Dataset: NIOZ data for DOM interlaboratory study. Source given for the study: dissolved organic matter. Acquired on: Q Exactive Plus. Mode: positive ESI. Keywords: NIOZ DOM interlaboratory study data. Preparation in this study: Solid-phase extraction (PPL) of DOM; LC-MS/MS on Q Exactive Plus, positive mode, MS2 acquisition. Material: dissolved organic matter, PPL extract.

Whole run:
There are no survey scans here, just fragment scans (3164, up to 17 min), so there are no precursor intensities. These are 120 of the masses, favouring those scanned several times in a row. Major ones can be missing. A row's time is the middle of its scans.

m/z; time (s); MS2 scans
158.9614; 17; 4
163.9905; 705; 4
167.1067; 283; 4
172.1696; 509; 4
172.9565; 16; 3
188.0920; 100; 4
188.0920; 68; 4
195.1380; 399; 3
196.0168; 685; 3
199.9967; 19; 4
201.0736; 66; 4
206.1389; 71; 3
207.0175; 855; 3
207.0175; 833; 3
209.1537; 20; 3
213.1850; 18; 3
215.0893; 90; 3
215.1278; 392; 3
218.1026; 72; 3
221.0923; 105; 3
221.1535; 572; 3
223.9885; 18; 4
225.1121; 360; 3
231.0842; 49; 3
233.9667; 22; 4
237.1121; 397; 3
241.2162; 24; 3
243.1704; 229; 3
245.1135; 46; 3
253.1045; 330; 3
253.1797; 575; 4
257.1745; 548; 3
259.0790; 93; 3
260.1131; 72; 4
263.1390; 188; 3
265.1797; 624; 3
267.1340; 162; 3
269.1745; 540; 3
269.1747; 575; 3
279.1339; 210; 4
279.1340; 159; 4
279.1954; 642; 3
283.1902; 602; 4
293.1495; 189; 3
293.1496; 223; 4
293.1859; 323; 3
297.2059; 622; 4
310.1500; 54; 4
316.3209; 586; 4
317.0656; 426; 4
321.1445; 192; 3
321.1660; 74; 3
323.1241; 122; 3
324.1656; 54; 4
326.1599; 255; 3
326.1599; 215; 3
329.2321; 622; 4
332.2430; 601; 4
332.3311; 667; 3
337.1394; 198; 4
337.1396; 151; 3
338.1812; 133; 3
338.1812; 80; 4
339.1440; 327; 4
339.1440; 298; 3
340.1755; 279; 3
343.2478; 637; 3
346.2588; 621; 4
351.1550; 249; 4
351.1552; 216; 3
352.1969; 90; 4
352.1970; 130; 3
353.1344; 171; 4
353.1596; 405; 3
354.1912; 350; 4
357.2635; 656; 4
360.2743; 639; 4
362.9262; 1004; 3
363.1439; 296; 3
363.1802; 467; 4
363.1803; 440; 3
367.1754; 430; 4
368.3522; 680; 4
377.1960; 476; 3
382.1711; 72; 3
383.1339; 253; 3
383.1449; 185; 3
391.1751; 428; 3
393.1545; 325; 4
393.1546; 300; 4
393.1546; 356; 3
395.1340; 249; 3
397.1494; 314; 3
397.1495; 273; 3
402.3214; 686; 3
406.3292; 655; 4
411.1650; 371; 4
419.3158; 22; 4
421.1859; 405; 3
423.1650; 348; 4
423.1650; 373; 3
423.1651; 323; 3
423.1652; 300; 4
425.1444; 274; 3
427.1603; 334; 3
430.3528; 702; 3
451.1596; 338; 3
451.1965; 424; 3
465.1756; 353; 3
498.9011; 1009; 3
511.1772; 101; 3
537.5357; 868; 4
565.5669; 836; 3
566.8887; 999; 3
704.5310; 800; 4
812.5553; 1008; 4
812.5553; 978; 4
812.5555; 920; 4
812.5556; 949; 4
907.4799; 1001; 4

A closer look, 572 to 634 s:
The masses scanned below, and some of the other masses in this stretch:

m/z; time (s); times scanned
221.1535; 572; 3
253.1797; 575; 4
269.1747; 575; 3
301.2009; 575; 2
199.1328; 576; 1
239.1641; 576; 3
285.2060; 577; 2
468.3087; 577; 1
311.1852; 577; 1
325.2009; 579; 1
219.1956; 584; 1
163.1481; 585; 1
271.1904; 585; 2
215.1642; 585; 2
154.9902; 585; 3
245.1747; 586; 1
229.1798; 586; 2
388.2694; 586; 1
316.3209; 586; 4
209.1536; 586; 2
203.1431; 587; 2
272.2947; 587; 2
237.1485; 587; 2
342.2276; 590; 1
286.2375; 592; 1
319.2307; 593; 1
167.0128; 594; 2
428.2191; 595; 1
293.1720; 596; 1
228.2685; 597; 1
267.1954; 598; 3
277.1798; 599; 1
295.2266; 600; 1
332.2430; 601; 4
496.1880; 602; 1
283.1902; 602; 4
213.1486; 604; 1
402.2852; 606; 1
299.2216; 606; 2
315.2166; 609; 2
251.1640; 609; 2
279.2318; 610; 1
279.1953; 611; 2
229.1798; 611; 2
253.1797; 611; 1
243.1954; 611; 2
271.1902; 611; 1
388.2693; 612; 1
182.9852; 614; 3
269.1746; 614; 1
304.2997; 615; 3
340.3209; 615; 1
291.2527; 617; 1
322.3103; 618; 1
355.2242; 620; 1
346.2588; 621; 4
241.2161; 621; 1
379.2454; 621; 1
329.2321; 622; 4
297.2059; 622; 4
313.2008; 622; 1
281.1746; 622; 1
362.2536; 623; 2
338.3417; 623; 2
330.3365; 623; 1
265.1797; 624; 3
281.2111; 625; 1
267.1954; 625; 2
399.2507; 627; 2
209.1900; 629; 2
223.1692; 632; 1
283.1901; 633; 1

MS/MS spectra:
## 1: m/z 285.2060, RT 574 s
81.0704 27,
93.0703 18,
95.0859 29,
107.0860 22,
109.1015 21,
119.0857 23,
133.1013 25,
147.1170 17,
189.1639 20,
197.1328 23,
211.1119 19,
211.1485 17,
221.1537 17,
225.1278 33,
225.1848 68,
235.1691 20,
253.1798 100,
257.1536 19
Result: Ion C16H29O4+, likely [M+H]+ of C16H28O4; structure open.
Peak assignments:
m/z 253.1798 C15H25O3+ (CH4O lost)
m/z 235.1691 C15H23O2+
m/z 225.1848 C14H25O2+ (C2H4O2 lost)
m/z 221.1537 C14H21O2+
m/z 197.1328 C15H17+
m/z 189.1639 C14H21+
m/z 147.1170 C11H15+
m/z 133.1013 C10H13+
m/z 119.0857 C9H11+
m/z 109.1015 C8H13+
m/z 107.0860 C8H11+
m/z 95.0859 C7H11+
m/z 93.0703 C7H9+
m/z 81.0704 C6H9+

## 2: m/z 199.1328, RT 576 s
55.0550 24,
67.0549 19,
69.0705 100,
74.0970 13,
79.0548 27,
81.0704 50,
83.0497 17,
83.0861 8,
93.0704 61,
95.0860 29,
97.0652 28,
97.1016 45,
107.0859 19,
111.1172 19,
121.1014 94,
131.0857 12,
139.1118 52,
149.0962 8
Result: The ion is C11H19O3+.
Peak assignments:
m/z 149.0962 C10H13O+
m/z 139.1118 C9H15O+ (C2H4O2 lost)
m/z 131.0857 C10H11+
m/z 121.1014 C9H13+ (C2H6O3 lost)
m/z 111.1172 C8H15+ (C3H4O3 lost)
m/z 107.0859 C8H11+ (C3H8O3 lost)
m/z 97.1016 C7H13+
m/z 97.0652 C6H9O+
m/z 95.0860 C7H11+
m/z 93.0704 C7H9+
m/z 83.0861 C6H11+
m/z 83.0497 C5H7O+
m/z 81.0704 C6H9+
m/z 79.0548 C6H7+
m/z 69.0705 C5H9+
m/z 67.0549 C5H7+
m/z 55.0550 C4H7+

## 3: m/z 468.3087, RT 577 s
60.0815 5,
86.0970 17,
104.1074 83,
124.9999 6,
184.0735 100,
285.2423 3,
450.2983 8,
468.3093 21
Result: LPC 14:0, C22H46NO7P, [M+H]+; lysophosphatidylcholine by its class-specific fragments.
Peak assignments:
m/z 468.3093 C22H47NO7P+ precursor
m/z 450.2983 C22H45NO6P+ (H2O lost)
m/z 184.0735 C5H15NO4P+
m/z 124.9999 C2H6O4P+
m/z 104.1074 C5H14NO+
m/z 86.0970 C5H12N+
m/z 60.0815 C3H10N+

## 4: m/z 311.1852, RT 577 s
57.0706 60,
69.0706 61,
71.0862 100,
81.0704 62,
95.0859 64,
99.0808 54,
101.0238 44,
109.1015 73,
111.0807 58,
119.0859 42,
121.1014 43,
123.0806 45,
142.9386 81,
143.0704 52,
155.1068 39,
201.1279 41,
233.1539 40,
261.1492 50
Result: Ion C17H27O5+, likely [M+H]+ of C17H26O5; structure open.
Peak assignments:
m/z 261.1492 C16H21O3+
m/z 233.1539 C15H21O2+ (C2H6O3 lost)
m/z 201.1279 C14H17O+
m/z 155.1068 C9H15O2+
m/z 143.0704 C7H11O3+
m/z 123.0806 C8H11O+
m/z 121.1014 C9H13+
m/z 119.0859 C9H11+
m/z 111.0807 C7H11O+
m/z 109.1015 C8H13+
m/z 101.0238 C4H5O3+
m/z 99.0808 C6H11O+
m/z 95.0859 C7H11+
m/z 81.0704 C6H9+
m/z 71.0862 C5H11+
m/z 69.0706 C5H9+
m/z 57.0706 C4H9+

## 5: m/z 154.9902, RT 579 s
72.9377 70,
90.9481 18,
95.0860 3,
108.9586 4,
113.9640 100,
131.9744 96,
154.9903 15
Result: Reads as inorganic or metal-containing ion.

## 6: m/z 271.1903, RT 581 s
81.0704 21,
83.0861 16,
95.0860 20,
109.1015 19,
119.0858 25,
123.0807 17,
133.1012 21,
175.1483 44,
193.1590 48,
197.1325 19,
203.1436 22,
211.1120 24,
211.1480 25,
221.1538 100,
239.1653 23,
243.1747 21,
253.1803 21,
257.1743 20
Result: A weak lead: FA 14:2;O2 methyl ester, C15H26O4, [M+H]+.
Peak assignments:
m/z 253.1803 C15H25O3+ (H2O lost)
m/z 239.1653 C14H23O3+ (CH4O lost)
m/z 221.1538 C14H21O2+
m/z 203.1436 C14H19O+
m/z 193.1590 C13H21O+ (C2H6O3 lost)
m/z 175.1483 C13H19+
m/z 133.1012 C10H13+
m/z 123.0807 C8H11O+
m/z 119.0858 C9H11+
m/z 109.1015 C8H13+
m/z 95.0860 C7H11+
m/z 83.0861 C6H11+
m/z 81.0704 C6H9+

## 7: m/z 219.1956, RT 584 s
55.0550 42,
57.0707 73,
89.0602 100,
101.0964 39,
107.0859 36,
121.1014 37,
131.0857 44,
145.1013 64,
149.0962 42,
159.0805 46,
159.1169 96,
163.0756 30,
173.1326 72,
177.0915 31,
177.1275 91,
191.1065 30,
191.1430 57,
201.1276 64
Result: Ion C12H27O3+, likely [M+H]+ of C12H26O3; structure open.

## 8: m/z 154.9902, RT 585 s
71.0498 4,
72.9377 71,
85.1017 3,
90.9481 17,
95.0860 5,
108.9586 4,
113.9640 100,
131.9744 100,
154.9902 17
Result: Reads as inorganic or metal-containing ion.

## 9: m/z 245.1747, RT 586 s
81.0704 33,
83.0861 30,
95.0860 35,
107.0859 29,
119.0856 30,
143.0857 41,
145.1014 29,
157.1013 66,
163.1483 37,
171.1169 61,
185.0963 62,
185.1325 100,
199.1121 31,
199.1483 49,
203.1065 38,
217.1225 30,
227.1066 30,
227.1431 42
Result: Ion C13H25O4+, likely [M+H]+ of C13H24O4; structure open.
Peak assignments:
m/z 163.1483 C12H19+
m/z 157.1013 C12H13+
m/z 145.1014 C11H13+
m/z 143.0857 C11H11+
m/z 119.0856 C9H11+
m/z 107.0859 C8H11+
m/z 95.0860 C7H11+
m/z 83.0861 C6H11+
m/z 81.0704 C6H9+
Structure candidates for C13H24O4 [M+H]+, most likely first:
12-methoxy-12-oxododecanoic acid, COC(=O)CCCCCCCCCCC(=O)O: 0.20
Brassylic acid, O=C(O)CCCCCCCCCCCC(=O)O: 0.11
other: 0.69

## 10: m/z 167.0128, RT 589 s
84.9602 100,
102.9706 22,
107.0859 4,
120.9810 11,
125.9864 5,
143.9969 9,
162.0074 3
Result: Reads as inorganic or metal-containing ion.

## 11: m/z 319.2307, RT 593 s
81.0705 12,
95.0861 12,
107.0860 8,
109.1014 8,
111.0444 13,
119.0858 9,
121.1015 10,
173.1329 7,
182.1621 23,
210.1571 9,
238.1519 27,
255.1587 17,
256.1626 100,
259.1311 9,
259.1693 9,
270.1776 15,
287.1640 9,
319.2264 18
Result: Tentative composition C16H32NO5+. The selected precursor is its M+1 isotope peak.

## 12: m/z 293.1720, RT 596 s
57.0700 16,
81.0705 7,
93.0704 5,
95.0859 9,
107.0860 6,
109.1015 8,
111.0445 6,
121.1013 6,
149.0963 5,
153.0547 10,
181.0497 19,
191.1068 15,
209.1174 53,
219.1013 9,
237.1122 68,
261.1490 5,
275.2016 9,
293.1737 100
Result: The ion is C15H26NaO4+. Another ion of the same compound would help confirm this.
Peak assignments:
m/z 293.1737 C15H26NaO4+ precursor
m/z 209.1174 C12H17O3+
m/z 191.1068 C12H15O2+
m/z 153.0547 C8H9O3+
m/z 149.0963 C10H13O+
m/z 121.1013 C9H13+
m/z 111.0445 C6H7O2+
m/z 109.1015 C8H13+
m/z 107.0860 C8H11+
m/z 95.0859 C7H11+
m/z 93.0704 C7H9+
m/z 81.0705 C6H9+
m/z 57.0700 C4H9+

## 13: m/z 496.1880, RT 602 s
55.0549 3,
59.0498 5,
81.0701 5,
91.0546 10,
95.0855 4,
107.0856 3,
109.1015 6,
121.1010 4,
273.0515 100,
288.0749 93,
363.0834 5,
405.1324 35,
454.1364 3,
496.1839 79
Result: Low-mass fragments fit 109.1015 C8H13+, 91.0546 C7H7+, 59.0498 C3H7O+.

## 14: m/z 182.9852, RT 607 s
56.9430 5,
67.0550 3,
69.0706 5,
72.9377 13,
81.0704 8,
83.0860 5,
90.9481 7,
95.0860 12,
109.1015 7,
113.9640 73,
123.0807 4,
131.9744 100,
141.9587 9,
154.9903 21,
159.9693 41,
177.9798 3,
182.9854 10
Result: Reads as inorganic or metal-containing ion. A better scan would help confirm this.

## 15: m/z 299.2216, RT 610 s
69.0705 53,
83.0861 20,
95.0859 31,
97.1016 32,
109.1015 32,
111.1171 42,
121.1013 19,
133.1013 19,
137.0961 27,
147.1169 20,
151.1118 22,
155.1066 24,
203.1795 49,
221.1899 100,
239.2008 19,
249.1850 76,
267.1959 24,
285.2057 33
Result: A weak lead: FA 16:2;O2 methyl ester, C17H30O4, [M+H]+.
Peak assignments:
m/z 267.1959 C16H27O3+ (CH4O lost)
m/z 249.1850 C16H25O2+
m/z 239.2008 C15H27O2+ (C2H4O2 lost)
m/z 221.1899 C15H25O+ (C2H6O3 lost)
m/z 203.1795 C15H23+
m/z 155.1066 C9H15O2+
m/z 151.1118 C10H15O+
m/z 147.1169 C11H15+
m/z 137.0961 C9H13O+
m/z 133.1013 C10H13+
m/z 121.1013 C9H13+
m/z 111.1171 C8H15+
m/z 109.1015 C8H13+
m/z 97.1016 C7H13+
m/z 95.0859 C7H11+
m/z 83.0861 C6H11+
m/z 69.0705 C5H9+

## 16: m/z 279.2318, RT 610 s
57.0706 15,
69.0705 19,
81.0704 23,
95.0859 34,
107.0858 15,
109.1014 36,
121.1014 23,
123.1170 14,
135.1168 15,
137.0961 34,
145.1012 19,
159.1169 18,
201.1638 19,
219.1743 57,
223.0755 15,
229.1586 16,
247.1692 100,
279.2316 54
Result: The ion is C18H31O2+.
Peak assignments:
m/z 279.2316 C18H31O2+ precursor
m/z 219.1743 C15H23O+ (C3H8O lost)
m/z 201.1638 C15H21+
m/z 145.1012 C11H13+
m/z 137.0961 C9H13O+
m/z 135.1168 C10H15+
m/z 123.1170 C9H15+
m/z 121.1014 C9H13+
m/z 109.1014 C8H13+
m/z 107.0858 C8H11+
m/z 95.0859 C7H11+
m/z 81.0704 C6H9+
m/z 69.0705 C5H9+
m/z 57.0706 C4H9+

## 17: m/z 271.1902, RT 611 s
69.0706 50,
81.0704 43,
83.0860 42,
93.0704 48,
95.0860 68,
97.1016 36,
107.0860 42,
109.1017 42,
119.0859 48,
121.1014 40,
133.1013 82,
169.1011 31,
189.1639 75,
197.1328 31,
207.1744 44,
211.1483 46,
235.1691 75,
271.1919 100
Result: Ion C15H27O4+, likely [M+H]+ of C15H26O4; structure open.
Peak assignments:
m/z 271.1919 C15H27O4+ precursor
m/z 235.1691 C15H23O2+ (2 H2O lost)
m/z 207.1744 C14H23O+ (CH2O2 + H2O lost)
m/z 189.1639 C14H21+
m/z 169.1011 C13H13+
m/z 133.1013 C10H13+
m/z 121.1014 C9H13+
m/z 119.0859 C9H11+
m/z 109.1017 C8H13+
m/z 107.0860 C8H11+
m/z 97.1016 C7H13+
m/z 95.0860 C7H11+
m/z 93.0704 C7H9+
m/z 83.0860 C6H11+
m/z 81.0704 C6H9+
m/z 69.0706 C5H9+

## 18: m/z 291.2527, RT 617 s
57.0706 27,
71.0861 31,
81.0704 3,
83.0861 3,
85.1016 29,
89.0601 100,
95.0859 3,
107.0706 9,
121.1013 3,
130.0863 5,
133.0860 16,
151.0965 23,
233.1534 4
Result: [M+H]+ of C16H34O4; a weak lead is 2-[2-(2-decoxyethoxy)ethoxy]ethanol, CCCCCCCCCCOCCOCCOCCO or something close to it.
Peak assignments:
m/z 151.0965 C6H15O4+
m/z 107.0706 C4H11O3+
m/z 85.1016 C6H13+
m/z 71.0861 C5H11+
m/z 57.0706 C4H9+

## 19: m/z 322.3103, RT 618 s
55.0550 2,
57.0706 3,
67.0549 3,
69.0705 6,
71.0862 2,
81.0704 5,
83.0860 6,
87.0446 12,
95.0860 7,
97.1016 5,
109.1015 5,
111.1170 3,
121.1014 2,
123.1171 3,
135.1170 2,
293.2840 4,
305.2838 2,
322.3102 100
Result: The ion is C21H40NO+.
Peak assignments:
m/z 322.3102 C21H40NO+ precursor
m/z 305.2838 C21H37O+ (NH3 lost)
m/z 293.2840 C20H37O+ (CH3N lost)
m/z 135.1170 C10H15+
m/z 123.1171 C9H15+
m/z 121.1014 C9H13+
m/z 111.1170 C8H15+
m/z 109.1015 C8H13+
m/z 97.1016 C7H13+
m/z 95.0860 C7H11+
m/z 83.0860 C6H11+
m/z 81.0704 C6H9+
m/z 71.0862 C5H11+
m/z 69.0705 C5H9+
m/z 67.0549 C5H7+
m/z 57.0706 C4H9+
m/z 55.0550 C4H7+

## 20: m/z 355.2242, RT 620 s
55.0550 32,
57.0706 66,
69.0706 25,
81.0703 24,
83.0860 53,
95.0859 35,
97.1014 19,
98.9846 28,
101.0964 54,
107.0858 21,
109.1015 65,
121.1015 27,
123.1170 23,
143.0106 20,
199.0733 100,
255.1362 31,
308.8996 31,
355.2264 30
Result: Ion C16H36O6P+, likely [M+H]+ of C16H35O6P; structure open.
Peak assignments:
m/z 355.2264 C16H36O6P+ precursor
m/z 255.1362 C10H24O5P+
m/z 199.0733 C6H16O5P+
m/z 143.0106 C2H8O5P+
m/z 123.1170 C9H15+
m/z 121.1015 C9H13+
m/z 109.1015 C8H13+
m/z 107.0858 C8H11+
m/z 101.0964 C6H13O+
m/z 98.9846 H4O4P+
m/z 97.1014 C7H13+
m/z 95.0859 C7H11+
m/z 83.0860 C6H11+
m/z 81.0703 C6H9+
m/z 69.0706 C5H9+
m/z 57.0706 C4H9+
m/z 55.0550 C4H7+
Structure candidates for C16H35O6P [M+H]+, most likely first:
CCCCOCCOP(=O)(OCCCC)OCCOCCCC (in silico): 0.21
other: 0.79

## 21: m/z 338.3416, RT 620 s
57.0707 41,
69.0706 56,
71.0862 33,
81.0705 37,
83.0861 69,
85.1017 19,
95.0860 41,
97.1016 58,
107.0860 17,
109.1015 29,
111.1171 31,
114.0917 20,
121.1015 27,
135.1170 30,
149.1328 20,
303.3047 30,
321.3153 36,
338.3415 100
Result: Ion C22H44NO+, likely [M+H]+ of C22H43NO; structure open. Likely class: Fatty Acyls.
Peak assignments:
m/z 338.3415 C22H44NO+ precursor
m/z 321.3153 C22H41O+ (NH3 lost)
m/z 303.3047 C22H39+ (H2O + NH3 lost)
m/z 149.1328 C11H17+
m/z 135.1170 C10H15+
m/z 121.1015 C9H13+
m/z 114.0917 C6H12NO+
m/z 111.1171 C8H15+
m/z 109.1015 C8H13+
m/z 107.0860 C8H11+
m/z 97.1016 C7H13+
m/z 95.0860 C7H11+
m/z 85.1017 C6H13+
m/z 83.0861 C6H11+
m/z 81.0705 C6H9+
m/z 71.0862 C5H11+
m/z 69.0706 C5H9+
m/z 57.0707 C4H9+

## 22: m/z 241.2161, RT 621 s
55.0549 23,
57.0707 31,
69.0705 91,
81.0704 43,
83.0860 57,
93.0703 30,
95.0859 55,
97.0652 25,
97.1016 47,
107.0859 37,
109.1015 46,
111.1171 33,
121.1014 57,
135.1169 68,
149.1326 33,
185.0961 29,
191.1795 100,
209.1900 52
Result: Ion C15H29O2+, likely [M+H]+ of C15H28O2; structure open.
Peak assignments:
m/z 209.1900 C14H25O+ (CH4O lost)
m/z 191.1795 C14H23+
m/z 121.1014 C9H13+
m/z 111.1171 C8H15+
m/z 109.1015 C8H13+
m/z 107.0859 C8H11+
m/z 97.1016 C7H13+
m/z 97.0652 C6H9O+
m/z 95.0859 C7H11+
m/z 93.0703 C7H9+
m/z 83.0860 C6H11+
m/z 81.0704 C6H9+
m/z 69.0705 C5H9+
m/z 57.0707 C4H9+
m/z 55.0549 C4H7+

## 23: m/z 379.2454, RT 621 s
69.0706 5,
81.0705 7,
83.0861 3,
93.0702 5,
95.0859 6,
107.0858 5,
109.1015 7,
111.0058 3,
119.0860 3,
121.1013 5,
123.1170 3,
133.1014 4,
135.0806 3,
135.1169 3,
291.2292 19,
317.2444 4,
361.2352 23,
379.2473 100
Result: Ion C20H36NaO5+, likely [M+Na]+ of C20H36O5; structure open.
Peak assignments:
m/z 379.2473 C20H36NaO5+ precursor
m/z 361.2352 C20H34NaO4+ (H2O lost)
m/z 135.1169 C10H15+
m/z 135.0806 C9H11O+
m/z 133.1014 C10H13+
m/z 123.1170 C9H15+
m/z 121.1013 C9H13+
m/z 119.0860 C9H11+
m/z 111.0058 C3H4NaO3+
m/z 109.1015 C8H13+
m/z 107.0858 C8H11+
m/z 95.0859 C7H11+
m/z 93.0702 C7H9+
m/z 83.0861 C6H11+
m/z 81.0705 C6H9+
m/z 69.0706 C5H9+

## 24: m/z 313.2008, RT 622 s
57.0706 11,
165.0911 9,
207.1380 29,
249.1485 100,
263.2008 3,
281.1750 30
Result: Ion C17H29O5+, likely [M+H]+ of C17H28O5; structure open.
Peak assignments:
m/z 281.1750 C16H25O4+ (CH4O lost)
m/z 249.1485 C15H21O3+
m/z 207.1380 C13H19O2+
m/z 165.0911 C10H13O2+
m/z 57.0706 C4H9+

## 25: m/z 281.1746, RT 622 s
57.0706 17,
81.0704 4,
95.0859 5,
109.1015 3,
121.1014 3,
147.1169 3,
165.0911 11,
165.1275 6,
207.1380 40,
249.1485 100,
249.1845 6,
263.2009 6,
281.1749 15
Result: Ion C16H25O4+, likely [M+H]+ of C16H24O4; structure open.
Peak assignments:
m/z 281.1749 C16H25O4+ precursor
m/z 249.1485 C15H21O3+ (CH4O lost)
m/z 207.1380 C13H19O2+ (C3H6O2 lost)
m/z 165.1275 C11H17O+
m/z 165.0911 C10H13O2+
m/z 95.0859 C7H11+
m/z 57.0706 C4H9+

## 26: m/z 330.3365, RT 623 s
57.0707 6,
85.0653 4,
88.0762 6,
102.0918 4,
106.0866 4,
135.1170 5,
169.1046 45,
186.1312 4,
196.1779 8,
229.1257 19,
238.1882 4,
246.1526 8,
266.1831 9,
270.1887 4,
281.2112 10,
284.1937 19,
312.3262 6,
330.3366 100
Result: Tentative composition C20H44NO2+. The call may need more than this one scan.

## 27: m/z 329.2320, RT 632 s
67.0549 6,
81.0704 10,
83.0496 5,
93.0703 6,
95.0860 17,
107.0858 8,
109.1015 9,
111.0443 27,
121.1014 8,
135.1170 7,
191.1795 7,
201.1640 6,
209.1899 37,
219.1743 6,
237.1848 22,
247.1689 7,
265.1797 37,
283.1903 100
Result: Ion C18H33O5+, likely [M+H]+ of C18H32O5; structure open.
Peak assignments:
m/z 283.1903 C16H27O4+ (C2H6O lost)
m/z 265.1797 C16H25O3+
m/z 237.1848 C15H25O2+ (C3H8O3 lost)
m/z 219.1743 C15H23O+
m/z 209.1899 C14H25O+
m/z 201.1640 C15H21+
m/z 191.1795 C14H23+
m/z 135.1170 C10H15+
m/z 121.1014 C9H13+
m/z 111.0443 C6H7O2+
m/z 109.1015 C8H13+
m/z 107.0858 C8H11+
m/z 95.0860 C7H11+
m/z 93.0703 C7H9+
m/z 83.0496 C5H7O+
m/z 81.0704 C6H9+
m/z 67.0549 C5H7+

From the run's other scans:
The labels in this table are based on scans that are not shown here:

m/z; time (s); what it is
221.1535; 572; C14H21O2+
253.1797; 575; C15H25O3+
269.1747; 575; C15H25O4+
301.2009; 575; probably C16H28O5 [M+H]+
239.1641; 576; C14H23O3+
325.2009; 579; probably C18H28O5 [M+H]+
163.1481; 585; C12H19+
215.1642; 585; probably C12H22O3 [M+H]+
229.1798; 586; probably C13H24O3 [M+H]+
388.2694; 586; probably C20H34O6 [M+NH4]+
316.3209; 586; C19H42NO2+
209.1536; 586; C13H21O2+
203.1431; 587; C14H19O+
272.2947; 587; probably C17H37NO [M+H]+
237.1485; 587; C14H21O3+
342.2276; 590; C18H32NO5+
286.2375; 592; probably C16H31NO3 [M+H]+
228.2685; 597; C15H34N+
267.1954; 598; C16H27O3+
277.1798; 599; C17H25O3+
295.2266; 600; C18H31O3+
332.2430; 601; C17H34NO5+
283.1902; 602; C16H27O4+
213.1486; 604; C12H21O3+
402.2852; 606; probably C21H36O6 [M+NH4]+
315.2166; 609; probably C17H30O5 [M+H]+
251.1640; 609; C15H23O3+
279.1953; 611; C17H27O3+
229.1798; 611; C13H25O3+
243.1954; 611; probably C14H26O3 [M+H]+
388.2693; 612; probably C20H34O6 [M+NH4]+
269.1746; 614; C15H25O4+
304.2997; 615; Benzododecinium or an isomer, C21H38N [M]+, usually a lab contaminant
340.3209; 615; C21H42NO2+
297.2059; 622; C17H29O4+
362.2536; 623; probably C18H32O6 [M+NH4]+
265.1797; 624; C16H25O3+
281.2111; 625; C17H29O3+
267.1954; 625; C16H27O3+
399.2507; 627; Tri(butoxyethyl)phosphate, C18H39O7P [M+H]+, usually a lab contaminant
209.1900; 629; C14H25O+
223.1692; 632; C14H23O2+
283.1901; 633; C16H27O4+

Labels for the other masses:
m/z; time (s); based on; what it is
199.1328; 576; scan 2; C11H19O3+
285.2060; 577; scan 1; probably C16H28O4 [M+H]+
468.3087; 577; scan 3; LPC 14:0, C22H46NO7P [M+H]+
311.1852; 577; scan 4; probably C17H26O5 [M+H]+
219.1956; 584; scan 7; probably C12H26O3 [M+H]+
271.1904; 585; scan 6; tentatively FA 14:2;O2 methyl ester, C15H26O4 [M+H]+
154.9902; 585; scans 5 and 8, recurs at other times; probably an inorganic or metal-containing ion (perhaps background, or a peak's tail)
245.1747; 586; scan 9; probably C13H24O4 [M+H]+
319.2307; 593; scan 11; perhaps an isotope peak of C16H32NO5+
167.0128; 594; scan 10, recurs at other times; probably an inorganic or metal-containing ion (perhaps background, or a peak's tail)
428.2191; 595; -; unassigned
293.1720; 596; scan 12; probably C15H26NaO4+
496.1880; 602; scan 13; unassigned
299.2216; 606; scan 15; tentatively FA 16:2;O2 methyl ester, C17H30O4 [M+H]+
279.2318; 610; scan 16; C18H31O2+
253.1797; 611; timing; probably [M+H-H2O]+ of the molecule that gives 271.1902 (C15H26O4)
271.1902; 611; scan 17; probably C15H26O4 [M+H]+
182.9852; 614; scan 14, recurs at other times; probably an inorganic or metal-containing ion (perhaps background, or a peak's tail)
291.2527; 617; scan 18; tentatively 2-[2-(2-decoxyethoxy)ethoxy]ethanol or an isomer, C16H34O4 [M+H]+, usually a lab contaminant
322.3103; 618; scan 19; C21H40NO+
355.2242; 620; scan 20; probably C16H35O6P [M+H]+
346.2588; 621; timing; probably [M+NH4]+ of the molecule that gives 329.2321 (C18H32O5)
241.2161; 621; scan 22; probably C15H28O2 [M+H]+
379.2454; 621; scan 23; probably C20H36O5 [M+Na]+
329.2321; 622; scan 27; probably C18H32O5 [M+H]+
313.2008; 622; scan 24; probably C17H28O5 [M+H]+
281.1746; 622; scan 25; probably C16H24O4 [M+H]+
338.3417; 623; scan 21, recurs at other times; probably C22H43NO [M+H]+ (perhaps background, or a peak's tail)
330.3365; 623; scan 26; tentatively C20H44NO2+

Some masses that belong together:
- At 611 s, 2 masses probably come from one molecule, C15H26O4: 271.1902 [M+H]+ and 253.1797 [M+H-H2O]+.
- At 622 s, 2 masses probably come from one molecule, C18H32O5: 329.2321 [M+H]+ and 346.2588 [M+NH4]+.